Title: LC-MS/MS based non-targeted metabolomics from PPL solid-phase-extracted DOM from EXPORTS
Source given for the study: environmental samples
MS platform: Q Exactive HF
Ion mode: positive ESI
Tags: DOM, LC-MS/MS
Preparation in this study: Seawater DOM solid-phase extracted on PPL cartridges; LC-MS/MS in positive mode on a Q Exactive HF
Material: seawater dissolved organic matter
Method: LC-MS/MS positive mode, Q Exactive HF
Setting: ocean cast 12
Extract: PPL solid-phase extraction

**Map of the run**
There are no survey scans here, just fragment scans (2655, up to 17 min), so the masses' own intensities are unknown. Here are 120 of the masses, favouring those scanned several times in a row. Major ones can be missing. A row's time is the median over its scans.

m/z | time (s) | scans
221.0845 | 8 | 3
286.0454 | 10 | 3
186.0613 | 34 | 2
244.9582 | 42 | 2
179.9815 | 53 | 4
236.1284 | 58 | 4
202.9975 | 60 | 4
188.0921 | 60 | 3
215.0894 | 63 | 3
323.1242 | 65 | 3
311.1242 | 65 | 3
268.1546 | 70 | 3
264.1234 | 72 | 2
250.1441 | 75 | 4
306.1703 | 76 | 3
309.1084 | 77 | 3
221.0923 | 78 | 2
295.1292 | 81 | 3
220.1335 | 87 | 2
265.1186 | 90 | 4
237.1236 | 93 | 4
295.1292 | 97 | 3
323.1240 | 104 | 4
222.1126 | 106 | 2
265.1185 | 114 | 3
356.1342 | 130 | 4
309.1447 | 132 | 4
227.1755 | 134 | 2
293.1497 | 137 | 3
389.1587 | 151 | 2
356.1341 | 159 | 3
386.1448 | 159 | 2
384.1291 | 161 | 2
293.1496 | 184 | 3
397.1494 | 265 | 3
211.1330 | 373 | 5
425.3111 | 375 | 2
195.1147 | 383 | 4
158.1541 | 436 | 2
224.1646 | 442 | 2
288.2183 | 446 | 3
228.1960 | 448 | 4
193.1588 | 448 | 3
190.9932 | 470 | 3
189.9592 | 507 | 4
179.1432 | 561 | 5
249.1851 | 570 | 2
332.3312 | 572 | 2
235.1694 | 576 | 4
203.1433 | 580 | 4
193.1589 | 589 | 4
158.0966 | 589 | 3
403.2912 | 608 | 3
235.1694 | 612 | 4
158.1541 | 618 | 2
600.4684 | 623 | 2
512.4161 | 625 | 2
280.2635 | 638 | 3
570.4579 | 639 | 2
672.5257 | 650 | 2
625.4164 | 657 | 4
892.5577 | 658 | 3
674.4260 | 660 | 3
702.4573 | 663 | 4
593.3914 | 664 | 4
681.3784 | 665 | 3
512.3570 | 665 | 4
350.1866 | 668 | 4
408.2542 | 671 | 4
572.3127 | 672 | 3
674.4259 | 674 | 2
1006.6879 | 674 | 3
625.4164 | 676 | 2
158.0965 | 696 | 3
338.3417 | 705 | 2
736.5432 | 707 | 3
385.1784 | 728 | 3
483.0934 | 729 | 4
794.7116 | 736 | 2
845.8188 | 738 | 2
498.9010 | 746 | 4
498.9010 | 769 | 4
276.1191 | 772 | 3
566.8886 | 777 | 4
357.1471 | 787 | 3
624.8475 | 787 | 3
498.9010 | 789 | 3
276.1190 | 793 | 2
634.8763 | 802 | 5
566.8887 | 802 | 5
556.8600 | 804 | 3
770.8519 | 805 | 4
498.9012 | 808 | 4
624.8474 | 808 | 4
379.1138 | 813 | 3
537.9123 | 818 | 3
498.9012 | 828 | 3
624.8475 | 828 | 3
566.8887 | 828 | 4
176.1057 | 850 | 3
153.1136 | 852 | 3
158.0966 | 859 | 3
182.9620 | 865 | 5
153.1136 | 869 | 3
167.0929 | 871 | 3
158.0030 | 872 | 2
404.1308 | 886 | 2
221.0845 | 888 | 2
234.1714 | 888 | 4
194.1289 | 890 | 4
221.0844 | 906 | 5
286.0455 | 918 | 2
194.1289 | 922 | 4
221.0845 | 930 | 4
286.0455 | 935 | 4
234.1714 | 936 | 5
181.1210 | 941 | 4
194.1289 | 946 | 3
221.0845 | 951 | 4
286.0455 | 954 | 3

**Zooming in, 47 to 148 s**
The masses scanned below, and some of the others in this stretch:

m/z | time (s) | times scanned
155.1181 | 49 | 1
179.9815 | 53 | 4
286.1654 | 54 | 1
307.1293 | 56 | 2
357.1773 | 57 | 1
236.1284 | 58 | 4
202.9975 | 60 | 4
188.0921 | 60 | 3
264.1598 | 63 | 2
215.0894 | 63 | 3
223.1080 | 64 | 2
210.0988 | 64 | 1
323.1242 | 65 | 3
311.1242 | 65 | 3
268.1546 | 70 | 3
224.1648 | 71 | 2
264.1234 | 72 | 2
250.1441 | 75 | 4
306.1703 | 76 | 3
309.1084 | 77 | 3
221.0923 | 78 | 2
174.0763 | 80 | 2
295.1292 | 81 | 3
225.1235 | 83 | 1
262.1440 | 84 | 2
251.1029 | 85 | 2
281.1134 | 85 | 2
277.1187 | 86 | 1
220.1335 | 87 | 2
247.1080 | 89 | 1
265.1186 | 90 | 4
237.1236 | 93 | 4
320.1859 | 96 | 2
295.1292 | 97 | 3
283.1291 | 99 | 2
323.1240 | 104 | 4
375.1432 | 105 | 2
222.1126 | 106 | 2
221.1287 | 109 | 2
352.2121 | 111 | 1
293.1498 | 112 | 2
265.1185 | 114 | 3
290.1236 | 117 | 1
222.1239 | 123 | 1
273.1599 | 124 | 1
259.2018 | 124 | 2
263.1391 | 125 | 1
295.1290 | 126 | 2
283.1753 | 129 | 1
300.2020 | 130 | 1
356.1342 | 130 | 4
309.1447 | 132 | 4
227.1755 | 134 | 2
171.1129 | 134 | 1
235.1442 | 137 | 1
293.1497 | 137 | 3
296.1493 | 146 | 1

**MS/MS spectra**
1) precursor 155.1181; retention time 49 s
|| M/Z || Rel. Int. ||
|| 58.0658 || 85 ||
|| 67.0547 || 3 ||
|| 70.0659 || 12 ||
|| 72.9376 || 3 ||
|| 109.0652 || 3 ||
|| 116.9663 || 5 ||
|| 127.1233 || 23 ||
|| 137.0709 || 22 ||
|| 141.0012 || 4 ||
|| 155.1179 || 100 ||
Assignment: Composition C8H15N2O+; not identified further. Estimated probability 0.97.
Peak formulas, by exact mass:
155.1179: C8H15N2O+ precursor
127.1233: C7H15N2+
70.0659: C4H8N+
58.0658: C3H8N+

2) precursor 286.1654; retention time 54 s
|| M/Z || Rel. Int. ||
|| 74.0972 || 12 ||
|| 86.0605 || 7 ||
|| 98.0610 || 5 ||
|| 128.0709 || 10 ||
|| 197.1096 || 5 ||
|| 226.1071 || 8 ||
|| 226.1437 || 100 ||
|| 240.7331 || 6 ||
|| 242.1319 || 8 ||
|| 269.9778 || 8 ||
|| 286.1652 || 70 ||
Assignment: Composition C14H24NO5+; not identified further. Estimated probability 0.99.
Peak formulas, by exact mass:
286.1652: C14H24NO5+ precursor
226.1437: C12H20NO3+
128.0709: C6H10NO2+
98.0610: C5H8NO+
86.0605: C4H8NO+
74.0972: C4H12N+

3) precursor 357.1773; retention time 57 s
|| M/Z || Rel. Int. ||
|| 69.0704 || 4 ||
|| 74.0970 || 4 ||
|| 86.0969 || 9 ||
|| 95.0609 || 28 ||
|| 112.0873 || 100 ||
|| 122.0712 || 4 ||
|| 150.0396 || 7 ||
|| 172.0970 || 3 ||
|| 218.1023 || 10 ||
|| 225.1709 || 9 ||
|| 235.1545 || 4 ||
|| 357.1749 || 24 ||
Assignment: Ion C15H25N4O6+, likely [M+H]+ of C15H24N4O6; structure open. Estimated probability 0.98.
Peak formulas, by exact mass:
357.1749: C15H25N4O6+ precursor
225.1709: C11H21N4O+
218.1023: C9H16NO5+
150.0396: C4H8NO5+
122.0712: C6H8N3+
112.0873: C5H10N3+
95.0609: C5H7N2+
86.0969: C5H12N+
74.0970: C4H12N+
69.0704: C5H9+
Candidates for C15H24N4O6 [M+H]+, with the chance of each:
CCC(C)C(NC(=O)C(O)C(O)C(=O)O)C(=O)NCCc1cnc[nH]1 (in silico): 15%
none of these: 85%

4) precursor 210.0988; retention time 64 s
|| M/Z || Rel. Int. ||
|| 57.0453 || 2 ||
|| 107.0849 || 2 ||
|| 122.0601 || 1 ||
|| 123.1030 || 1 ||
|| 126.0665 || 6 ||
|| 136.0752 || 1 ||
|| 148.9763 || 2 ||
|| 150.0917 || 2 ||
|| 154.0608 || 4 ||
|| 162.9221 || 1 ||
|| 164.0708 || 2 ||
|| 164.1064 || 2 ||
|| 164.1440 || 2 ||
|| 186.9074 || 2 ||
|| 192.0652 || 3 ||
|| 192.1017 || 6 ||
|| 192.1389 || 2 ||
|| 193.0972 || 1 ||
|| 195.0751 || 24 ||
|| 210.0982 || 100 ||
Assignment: Ion C8H12N5O2+, likely [M+H]+ of C8H11N5O2; structure open. Estimated probability 0.94. Likely class: Imidazopyrimidines.
Peak formulas, by exact mass:
210.0982: C8H12N5O2+ precursor
195.0751: C7H9N5O2+•
192.0652: C8H8N4O2+•
154.0608: C6H8N3O2+
126.0665: C5H8N3O+
57.0453: C2H5N2+
Candidates for C8H11N5O2 [M+H]+, with the chance of each:
8-hydroxy-6-imino-1,3,9-trimethylpurin-2-one, Cn1c(=N)c2nc(O)n(C)c2n(C)c1=O: 8%
2-amino-6-methoxy-7,9-dimethylpurin-8-one, COc1nc(N)nc2c1n(C)c(=O)n2C: 6%
8-Aminocaffeine, Cn1c(=O)c2c(nc(N)n2C)n(C)c1=O: 4%
Cn1c(=O)c2c(nc(O)n2C)n(C)c1=N (in silico): 3%
none of these: 79%

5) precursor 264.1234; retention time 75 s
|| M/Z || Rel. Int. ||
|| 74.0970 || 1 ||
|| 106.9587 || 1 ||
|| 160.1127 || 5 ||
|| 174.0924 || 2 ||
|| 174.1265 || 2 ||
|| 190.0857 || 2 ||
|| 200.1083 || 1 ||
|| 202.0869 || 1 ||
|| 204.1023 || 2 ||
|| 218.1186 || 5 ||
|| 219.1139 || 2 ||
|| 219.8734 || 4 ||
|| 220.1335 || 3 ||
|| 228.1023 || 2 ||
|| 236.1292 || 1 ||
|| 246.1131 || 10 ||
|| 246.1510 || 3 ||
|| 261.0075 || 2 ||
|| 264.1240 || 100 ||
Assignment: Composition C14H18NO4+; not identified further. Estimated probability 1.00.
Peak formulas, by exact mass:
264.1240: C14H18NO4+ precursor
246.1131: C14H16NO3+
236.1292: C13H18NO3+
228.1023: C14H14NO2+
220.1335: C13H18NO2+
218.1186: C13H16NO2+
204.1023: C12H14NO2+
202.0869: C12H12NO2+
200.1083: C13H14NO+
174.0924: C11H12NO+
160.1127: C11H14N+
74.0970: C4H12N+

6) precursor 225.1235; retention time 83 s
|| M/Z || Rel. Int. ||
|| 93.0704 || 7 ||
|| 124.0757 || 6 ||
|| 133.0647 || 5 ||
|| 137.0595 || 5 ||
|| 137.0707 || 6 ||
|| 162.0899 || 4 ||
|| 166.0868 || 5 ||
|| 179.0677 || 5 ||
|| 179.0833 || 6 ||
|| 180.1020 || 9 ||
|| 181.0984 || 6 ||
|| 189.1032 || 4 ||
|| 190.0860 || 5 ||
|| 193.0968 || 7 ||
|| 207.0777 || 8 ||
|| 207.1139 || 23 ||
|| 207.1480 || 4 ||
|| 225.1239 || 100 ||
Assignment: Ion C11H17N2O3+, likely [M+H]+ of C11H16N2O3; structure open. Estimated probability 0.91. Likely class: Phenols.
Peak formulas, by exact mass:
225.1239: C11H17N2O3+ precursor
207.1139: C11H15N2O2+
190.0860: C11H12NO2+
189.1032: C11H13N2O+
181.0984: C9H13N2O2+
180.1020: C10H14NO2+
166.0868: C9H12NO2+
137.0707: C7H9N2O+
137.0595: C8H9O2+
133.0647: C9H9O+
124.0757: C7H10NO+
93.0704: C7H9+
Candidates for C11H16N2O3 [M+H]+, with the chance of each:
Butalbital, C=CCC1(CC(C)C)C(=O)NC(=O)NC1=O: 34%
none of these: 66%

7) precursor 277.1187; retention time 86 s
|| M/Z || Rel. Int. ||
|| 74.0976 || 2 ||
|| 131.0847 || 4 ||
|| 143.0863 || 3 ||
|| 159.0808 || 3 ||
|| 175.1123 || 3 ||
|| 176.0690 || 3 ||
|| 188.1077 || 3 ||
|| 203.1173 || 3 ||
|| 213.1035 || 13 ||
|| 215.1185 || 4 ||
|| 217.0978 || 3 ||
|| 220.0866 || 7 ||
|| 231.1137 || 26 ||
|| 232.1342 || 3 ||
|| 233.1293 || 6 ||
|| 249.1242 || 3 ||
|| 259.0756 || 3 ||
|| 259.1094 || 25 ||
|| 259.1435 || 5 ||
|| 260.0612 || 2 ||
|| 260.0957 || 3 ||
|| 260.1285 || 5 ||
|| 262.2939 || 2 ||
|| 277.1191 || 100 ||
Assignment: Composition C14H17N2O4+; not identified further. Estimated probability 1.00.
Peak formulas, by exact mass:
277.1191: C14H17N2O4+ precursor
259.1094: C14H15N2O3+
249.1242: C13H17N2O3+
233.1293: C13H17N2O2+
231.1137: C13H15N2O2+
217.0978: C12H13N2O2+
215.1185: C13H15N2O+
213.1035: C13H13N2O+
188.1077: C12H14NO+
175.1123: C12H15O+
159.0808: C11H11O+
143.0863: C11H11+
74.0976: C4H12N+

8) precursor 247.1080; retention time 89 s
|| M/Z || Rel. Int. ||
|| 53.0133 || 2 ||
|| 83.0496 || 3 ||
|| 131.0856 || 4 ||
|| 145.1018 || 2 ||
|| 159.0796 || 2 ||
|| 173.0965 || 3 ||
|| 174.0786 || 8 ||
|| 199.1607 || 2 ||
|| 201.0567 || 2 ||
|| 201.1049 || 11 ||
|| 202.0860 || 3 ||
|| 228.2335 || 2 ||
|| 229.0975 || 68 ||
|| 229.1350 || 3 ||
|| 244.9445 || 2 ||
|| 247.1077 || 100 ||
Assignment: Ion C13H15N2O3+, likely [M+H]+ of C13H14N2O3; structure open. Estimated probability 0.90.
Peak formulas, by exact mass:
247.1077: C13H15N2O3+ precursor
229.0975: C13H13N2O2+
202.0860: C12H12NO2+
174.0786: C10H10N2O+•
173.0965: C12H13O+
131.0856: C10H11+

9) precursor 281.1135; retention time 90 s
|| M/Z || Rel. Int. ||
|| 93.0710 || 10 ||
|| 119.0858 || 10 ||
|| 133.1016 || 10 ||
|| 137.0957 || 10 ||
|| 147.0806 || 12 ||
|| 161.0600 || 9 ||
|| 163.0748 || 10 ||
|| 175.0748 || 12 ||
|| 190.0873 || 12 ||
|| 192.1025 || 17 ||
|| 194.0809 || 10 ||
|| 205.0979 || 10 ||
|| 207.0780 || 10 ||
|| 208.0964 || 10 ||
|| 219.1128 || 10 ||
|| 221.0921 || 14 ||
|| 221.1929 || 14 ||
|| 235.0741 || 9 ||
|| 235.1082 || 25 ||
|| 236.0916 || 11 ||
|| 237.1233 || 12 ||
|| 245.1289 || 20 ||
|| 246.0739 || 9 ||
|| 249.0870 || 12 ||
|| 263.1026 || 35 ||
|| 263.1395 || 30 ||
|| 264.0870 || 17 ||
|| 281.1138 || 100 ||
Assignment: Composition C13H17N2O5+; not identified further. Estimated probability 0.98.
Peak formulas, by exact mass:
281.1138: C13H17N2O5+ precursor
264.0870: C13H14NO5+
263.1026: C13H15N2O4+
249.0870: C12H13N2O4+
237.1233: C12H17N2O3+
236.0916: C12H14NO4+
235.1082: C12H15N2O3+
221.0921: C11H13N2O3+
219.1128: C12H15N2O2+
207.0780: C10H11N2O3+
205.0979: C11H13N2O2+
194.0809: C10H12NO3+
192.1025: C11H14NO2+
190.0873: C11H12NO2+
161.0600: C10H9O2+
147.0806: C10H11O+
137.0957: C9H13O+
133.1016: C10H13+
119.0858: C9H11+
93.0710: C7H9+

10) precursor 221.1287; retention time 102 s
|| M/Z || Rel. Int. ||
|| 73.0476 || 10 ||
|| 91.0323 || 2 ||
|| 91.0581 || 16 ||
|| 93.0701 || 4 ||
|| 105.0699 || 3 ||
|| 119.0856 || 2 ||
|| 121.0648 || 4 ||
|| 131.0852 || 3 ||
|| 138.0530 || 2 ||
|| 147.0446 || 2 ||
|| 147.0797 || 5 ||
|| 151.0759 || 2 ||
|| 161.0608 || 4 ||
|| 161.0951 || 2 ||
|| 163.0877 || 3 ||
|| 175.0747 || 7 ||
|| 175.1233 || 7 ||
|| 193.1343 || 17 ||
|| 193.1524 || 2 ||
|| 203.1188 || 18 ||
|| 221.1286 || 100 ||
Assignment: Composition C12H17N2O2+; not identified further. Estimated probability 0.98.
Peak formulas, by exact mass:
221.1286: C12H17N2O2+ precursor
203.1188: C12H15N2O+
193.1343: C11H17N2O+
175.1233: C11H15N2+
163.0877: C9H11N2O+
161.0608: C10H9O2+
151.0759: C9H11O2+
147.0446: C9H7O2+
131.0852: C10H11+
121.0648: C8H9O+
119.0856: C9H11+
105.0699: C8H9+
93.0701: C7H9+

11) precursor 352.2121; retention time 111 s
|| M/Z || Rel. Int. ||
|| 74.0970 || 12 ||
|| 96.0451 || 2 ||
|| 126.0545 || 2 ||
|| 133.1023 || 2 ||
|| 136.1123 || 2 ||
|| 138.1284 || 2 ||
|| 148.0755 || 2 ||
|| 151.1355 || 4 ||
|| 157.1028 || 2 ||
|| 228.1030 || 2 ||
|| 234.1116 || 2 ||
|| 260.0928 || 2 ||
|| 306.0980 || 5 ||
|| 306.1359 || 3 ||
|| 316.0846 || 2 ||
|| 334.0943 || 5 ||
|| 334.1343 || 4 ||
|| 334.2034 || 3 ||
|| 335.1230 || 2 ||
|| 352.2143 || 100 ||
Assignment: Composition C19H30NO5+; not identified further. Estimated probability 0.95.
Peak formulas, by exact mass:
352.2143: C19H30NO5+ precursor
334.2034: C19H28NO4+
148.0755: C9H10NO+
138.1284: C9H16N+
136.1123: C9H14N+
133.1023: C10H13+
126.0545: C6H8NO2+
96.0451: C5H6NO+
74.0970: C4H12N+
Candidates for C19H29NO5 [M+H]+, with the chance of each:
dipivefrin, CNCC(O)c1ccc(OC(=O)C(C)(C)C)c(OC(=O)C(C)(C)C)c1: 8%
CNCC(O)c1ccc(CC(C)(C)C(=O)O)c(CC(C)(C)C(=O)O)c1: 3%
none of these: 89%

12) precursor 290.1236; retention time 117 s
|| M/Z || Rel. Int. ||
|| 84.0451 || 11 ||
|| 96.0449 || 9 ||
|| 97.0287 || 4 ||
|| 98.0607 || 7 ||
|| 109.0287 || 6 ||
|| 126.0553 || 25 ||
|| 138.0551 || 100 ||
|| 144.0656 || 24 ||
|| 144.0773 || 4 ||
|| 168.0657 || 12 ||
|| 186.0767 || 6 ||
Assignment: Composition C12H20NO7+; not identified further. Estimated probability 1.00. Likely class: Organooxygen compounds.
Peak formulas, by exact mass:
186.0767: C8H12NO4+
168.0657: C8H10NO3+
144.0656: C6H10NO3+
138.0551: C7H8NO2+
126.0553: C6H8NO2+
109.0287: C6H5O2+
98.0607: C5H8NO+
96.0449: C5H6NO+
84.0451: C4H6NO+

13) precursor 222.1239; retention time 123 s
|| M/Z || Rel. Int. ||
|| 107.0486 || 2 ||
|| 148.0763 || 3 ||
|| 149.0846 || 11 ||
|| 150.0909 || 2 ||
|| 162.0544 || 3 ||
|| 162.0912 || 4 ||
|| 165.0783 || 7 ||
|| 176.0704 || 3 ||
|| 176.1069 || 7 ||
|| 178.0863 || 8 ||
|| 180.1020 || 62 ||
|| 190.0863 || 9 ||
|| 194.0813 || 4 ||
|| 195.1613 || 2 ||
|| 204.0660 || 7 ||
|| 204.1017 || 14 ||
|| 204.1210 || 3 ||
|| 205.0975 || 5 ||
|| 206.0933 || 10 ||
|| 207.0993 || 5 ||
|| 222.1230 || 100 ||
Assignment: Ion C11H16N3O2+, likely [M+H]+ of C11H15N3O2; structure open. Estimated probability 0.94.
Peak formulas, by exact mass:
222.1230: C11H16N3O2+ precursor
206.0933: C10H12N3O2+
205.0975: C11H13N2O2+
180.1020: C10H14NO2+
178.0863: C10H12NO2+
176.0704: C10H10NO2+
165.0783: C9H11NO2+•
162.0912: C10H12NO+
149.0846: C9H11NO+•
148.0763: C9H10NO+
Candidates for C11H15N3O2 [M+H]+, with the chance of each:
7,8-dimethoxy-4,5-dihydro-1H-1,3-benzodiazepin-2-amine, COc1cc2c(cc1OC)NC(N)=NCC2: 43%
5-(3,4-dimethoxyphenyl)-4,5-dihydro-1H-imidazol-2-amine, COc1ccc(C2CN=C(N)N2)cc1OC: 12%
6,7-dimethoxy-N-methyl-3,4-dihydro-1H-quinazolin-2-imine, CN=C1NCc2cc(OC)c(OC)cc2N1: 3%
none of these: 42%

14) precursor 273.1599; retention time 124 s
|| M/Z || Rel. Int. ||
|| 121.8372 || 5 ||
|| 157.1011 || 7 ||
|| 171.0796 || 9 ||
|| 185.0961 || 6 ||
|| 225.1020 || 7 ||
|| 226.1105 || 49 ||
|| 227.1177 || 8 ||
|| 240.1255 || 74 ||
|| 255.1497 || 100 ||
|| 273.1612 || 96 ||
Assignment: Ion C16H21N2O2+, likely [M+H]+ of C16H20N2O2; structure open. Estimated probability 0.96.
Peak formulas, by exact mass:
273.1612: C16H21N2O2+ precursor
255.1497: C16H19N2O+
226.1105: C14H14N2O+•
225.1020: C14H13N2O+
185.0961: C13H13O+
157.1011: C12H13+

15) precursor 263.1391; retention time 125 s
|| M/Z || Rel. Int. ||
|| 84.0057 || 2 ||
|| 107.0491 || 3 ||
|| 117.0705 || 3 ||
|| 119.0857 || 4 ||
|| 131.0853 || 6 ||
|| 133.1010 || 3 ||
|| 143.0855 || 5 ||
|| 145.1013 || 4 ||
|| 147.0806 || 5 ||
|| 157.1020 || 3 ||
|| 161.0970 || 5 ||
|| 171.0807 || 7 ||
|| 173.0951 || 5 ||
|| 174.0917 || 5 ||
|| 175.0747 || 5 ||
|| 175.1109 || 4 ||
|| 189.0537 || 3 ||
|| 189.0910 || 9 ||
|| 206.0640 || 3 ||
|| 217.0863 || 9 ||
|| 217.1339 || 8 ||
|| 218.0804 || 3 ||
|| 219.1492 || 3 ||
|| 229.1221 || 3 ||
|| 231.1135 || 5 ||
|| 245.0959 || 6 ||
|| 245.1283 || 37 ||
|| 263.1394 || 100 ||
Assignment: Composition C14H19N2O3+; not identified further. Estimated probability 0.98.
Peak formulas, by exact mass:
263.1394: C14H19N2O3+ precursor
245.1283: C14H17N2O2+
231.1135: C13H15N2O2+
219.1492: C13H19N2O+
217.1339: C13H17N2O+
217.0863: C13H13O3+
189.0910: C12H13O2+
174.0917: C11H12NO+
171.0807: C12H11O+
161.0970: C11H13O+
157.1020: C12H13+
147.0806: C10H11O+
145.1013: C11H13+
143.0855: C11H11+
133.1010: C10H13+
131.0853: C10H11+
119.0857: C9H11+
117.0705: C9H9+
107.0491: C7H7O+

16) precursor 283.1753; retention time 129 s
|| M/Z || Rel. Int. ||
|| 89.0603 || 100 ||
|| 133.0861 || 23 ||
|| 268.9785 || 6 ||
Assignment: Composition C12H27O7+; not identified further. Estimated probability 1.00.
Peak formulas, by exact mass:
133.0861: C6H13O3+
89.0603: C4H9O2+

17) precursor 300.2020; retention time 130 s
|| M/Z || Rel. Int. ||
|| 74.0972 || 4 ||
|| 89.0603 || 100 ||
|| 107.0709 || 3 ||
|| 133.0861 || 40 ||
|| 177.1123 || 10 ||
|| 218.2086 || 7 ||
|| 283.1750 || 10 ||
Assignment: C12H26O7, seen as [M+NH4]+; assigned to Hexaethylene glycol, OCCOCCOCCOCCOCCOCCO. Estimated probability 0.92.
Peak formulas, by exact mass:
133.0861: C6H13O3+ from *CCOCCOCCO
89.0603: C4H9O2+ from *CCOCCO
Candidates for C12H26O7 [M+NH4]+, with the chance of each:
Hexaethylene glycol, OCCOCCOCCOCCOCCOCCO: 92%
none of these: 8%

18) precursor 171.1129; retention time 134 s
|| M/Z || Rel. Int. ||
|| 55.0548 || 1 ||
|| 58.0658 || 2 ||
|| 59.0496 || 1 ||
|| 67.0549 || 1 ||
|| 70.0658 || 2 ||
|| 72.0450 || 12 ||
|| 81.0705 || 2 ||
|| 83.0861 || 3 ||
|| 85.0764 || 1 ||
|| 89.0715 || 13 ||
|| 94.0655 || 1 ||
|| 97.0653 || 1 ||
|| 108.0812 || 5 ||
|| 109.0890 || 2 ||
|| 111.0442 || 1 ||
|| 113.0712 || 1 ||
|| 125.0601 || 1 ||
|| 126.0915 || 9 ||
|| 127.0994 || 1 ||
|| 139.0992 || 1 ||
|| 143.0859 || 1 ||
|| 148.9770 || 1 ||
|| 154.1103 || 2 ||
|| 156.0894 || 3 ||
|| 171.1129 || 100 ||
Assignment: Composition C8H15N2O2+; not identified further. Estimated probability 0.94.
Peak formulas, by exact mass:
171.1129: C8H15N2O2+ precursor
126.0915: C7H12NO+
125.0601: C7H9O2+
113.0712: C5H9N2O+
111.0442: C6H7O2+
108.0812: C7H10N+
97.0653: C6H9O+
94.0655: C6H8N+
89.0715: C3H9N2O+
85.0764: C4H9N2+
83.0861: C6H11+
81.0705: C6H9+
72.0450: C3H6NO+
70.0658: C4H8N+
67.0549: C5H7+
59.0496: C3H7O+
58.0658: C3H8N+
55.0548: C4H7+

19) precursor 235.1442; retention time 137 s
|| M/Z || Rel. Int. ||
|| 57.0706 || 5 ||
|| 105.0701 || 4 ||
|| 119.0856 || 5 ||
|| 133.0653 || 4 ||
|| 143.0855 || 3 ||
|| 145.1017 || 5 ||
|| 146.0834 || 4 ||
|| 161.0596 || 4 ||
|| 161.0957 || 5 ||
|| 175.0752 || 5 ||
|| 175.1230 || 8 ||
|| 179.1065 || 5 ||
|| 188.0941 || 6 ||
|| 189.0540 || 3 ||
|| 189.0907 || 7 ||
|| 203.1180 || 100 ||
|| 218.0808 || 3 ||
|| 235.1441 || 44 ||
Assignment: Composition C13H19N2O2+; not identified further. Estimated probability 1.00.
Peak formulas, by exact mass:
235.1441: C13H19N2O2+ precursor
203.1180: C12H15N2O+
189.0907: C12H13O2+
179.1065: C11H15O2+
175.1230: C11H15N2+
175.0752: C11H11O2+
161.0957: C11H13O+
161.0596: C10H9O2+
145.1017: C11H13+
119.0856: C9H11+
105.0701: C8H9+
57.0706: C4H9+

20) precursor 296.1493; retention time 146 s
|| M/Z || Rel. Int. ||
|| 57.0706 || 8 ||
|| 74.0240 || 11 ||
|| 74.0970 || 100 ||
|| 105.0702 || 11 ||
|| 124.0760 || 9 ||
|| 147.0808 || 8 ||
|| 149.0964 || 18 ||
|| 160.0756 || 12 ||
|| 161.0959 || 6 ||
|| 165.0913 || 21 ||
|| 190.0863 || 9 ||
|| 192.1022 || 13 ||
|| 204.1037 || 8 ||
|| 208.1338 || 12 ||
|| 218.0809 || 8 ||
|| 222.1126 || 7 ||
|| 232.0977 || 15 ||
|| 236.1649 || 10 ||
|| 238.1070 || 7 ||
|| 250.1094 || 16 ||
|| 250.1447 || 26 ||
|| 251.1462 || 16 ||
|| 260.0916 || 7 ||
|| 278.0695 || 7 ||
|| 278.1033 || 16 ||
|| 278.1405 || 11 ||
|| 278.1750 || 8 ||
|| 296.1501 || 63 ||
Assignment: Ion C15H22NO5+, likely [M+H]+ of C15H21NO5; structure open. Estimated probability 0.91.
Peak formulas, by exact mass:
296.1501: C15H22NO5+ precursor
278.1405: C15H20NO4+
250.1447: C14H20NO3+
232.0977: C13H14NO3+
222.1126: C12H16NO3+
208.1338: C12H18NO2+
192.1022: C11H14NO2+
190.0863: C11H12NO2+
165.0913: C10H13O2+
161.0959: C11H13O+
160.0756: C10H10NO+
149.0964: C10H13O+
147.0808: C10H11O+
124.0760: C7H10NO+
105.0702: C8H9+
74.0970: C4H12N+
74.0240: C2H4NO2+
57.0706: C4H9+

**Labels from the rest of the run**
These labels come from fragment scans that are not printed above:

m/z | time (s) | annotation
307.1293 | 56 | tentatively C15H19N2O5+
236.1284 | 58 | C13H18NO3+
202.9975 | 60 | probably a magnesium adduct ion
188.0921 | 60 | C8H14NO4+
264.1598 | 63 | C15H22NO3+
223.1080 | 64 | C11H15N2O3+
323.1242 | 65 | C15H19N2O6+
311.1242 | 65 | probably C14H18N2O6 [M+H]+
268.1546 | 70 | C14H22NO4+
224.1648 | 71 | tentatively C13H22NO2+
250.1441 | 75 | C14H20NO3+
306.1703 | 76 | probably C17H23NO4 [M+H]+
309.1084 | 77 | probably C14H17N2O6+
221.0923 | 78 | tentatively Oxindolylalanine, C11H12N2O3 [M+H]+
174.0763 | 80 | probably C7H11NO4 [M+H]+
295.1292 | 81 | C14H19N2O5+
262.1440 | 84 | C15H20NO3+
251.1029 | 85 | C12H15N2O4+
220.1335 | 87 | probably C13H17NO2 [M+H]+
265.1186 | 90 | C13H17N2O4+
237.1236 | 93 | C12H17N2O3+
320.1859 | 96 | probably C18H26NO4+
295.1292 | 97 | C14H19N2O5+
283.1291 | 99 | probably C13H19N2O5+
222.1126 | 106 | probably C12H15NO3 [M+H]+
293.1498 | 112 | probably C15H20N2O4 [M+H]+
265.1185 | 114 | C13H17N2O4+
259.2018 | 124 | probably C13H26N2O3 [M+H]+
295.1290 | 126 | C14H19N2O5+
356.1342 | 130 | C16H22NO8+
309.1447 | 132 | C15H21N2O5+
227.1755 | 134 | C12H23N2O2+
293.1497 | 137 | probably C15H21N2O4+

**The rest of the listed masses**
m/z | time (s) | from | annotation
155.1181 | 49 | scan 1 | C8H15N2O+
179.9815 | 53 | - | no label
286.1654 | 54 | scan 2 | C14H24NO5+
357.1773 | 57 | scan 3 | probably C15H24N4O6 [M+H]+
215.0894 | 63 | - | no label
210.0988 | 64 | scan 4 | probably C8H11N5O2 [M+H]+
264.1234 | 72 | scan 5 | C14H18NO4+
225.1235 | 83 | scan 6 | probably C11H16N2O3 [M+H]+
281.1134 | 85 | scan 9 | C13H17N2O5+
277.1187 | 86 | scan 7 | C14H17N2O4+
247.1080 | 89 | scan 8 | probably C13H14N2O3 [M+H]+
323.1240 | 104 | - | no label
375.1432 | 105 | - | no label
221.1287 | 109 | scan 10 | C12H17N2O2+
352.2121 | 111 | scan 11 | C19H30NO5+
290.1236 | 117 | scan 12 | C12H20NO7+
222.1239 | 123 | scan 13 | probably C11H15N3O2 [M+H]+
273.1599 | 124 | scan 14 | probably C16H20N2O2 [M+H]+
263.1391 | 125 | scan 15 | C14H19N2O3+
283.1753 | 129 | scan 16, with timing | probably [M+H]+ of the molecule that gives 300.2020 (Hexaethylene glycol), usually a lab contaminant
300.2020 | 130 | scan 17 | Hexaethylene glycol, C12H26O7 [M+NH4]+, usually a lab contaminant
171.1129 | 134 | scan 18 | C8H15N2O2+
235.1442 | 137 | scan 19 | C13H19N2O2+
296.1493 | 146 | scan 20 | probably C15H21NO5 [M+H]+

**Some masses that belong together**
- At 130 s, 2 masses probably come from one molecule, Hexaethylene glycol (C12H26O7), usually a lab contaminant: 300.2020 [M+NH4]+ and 283.1753 [M+H]+.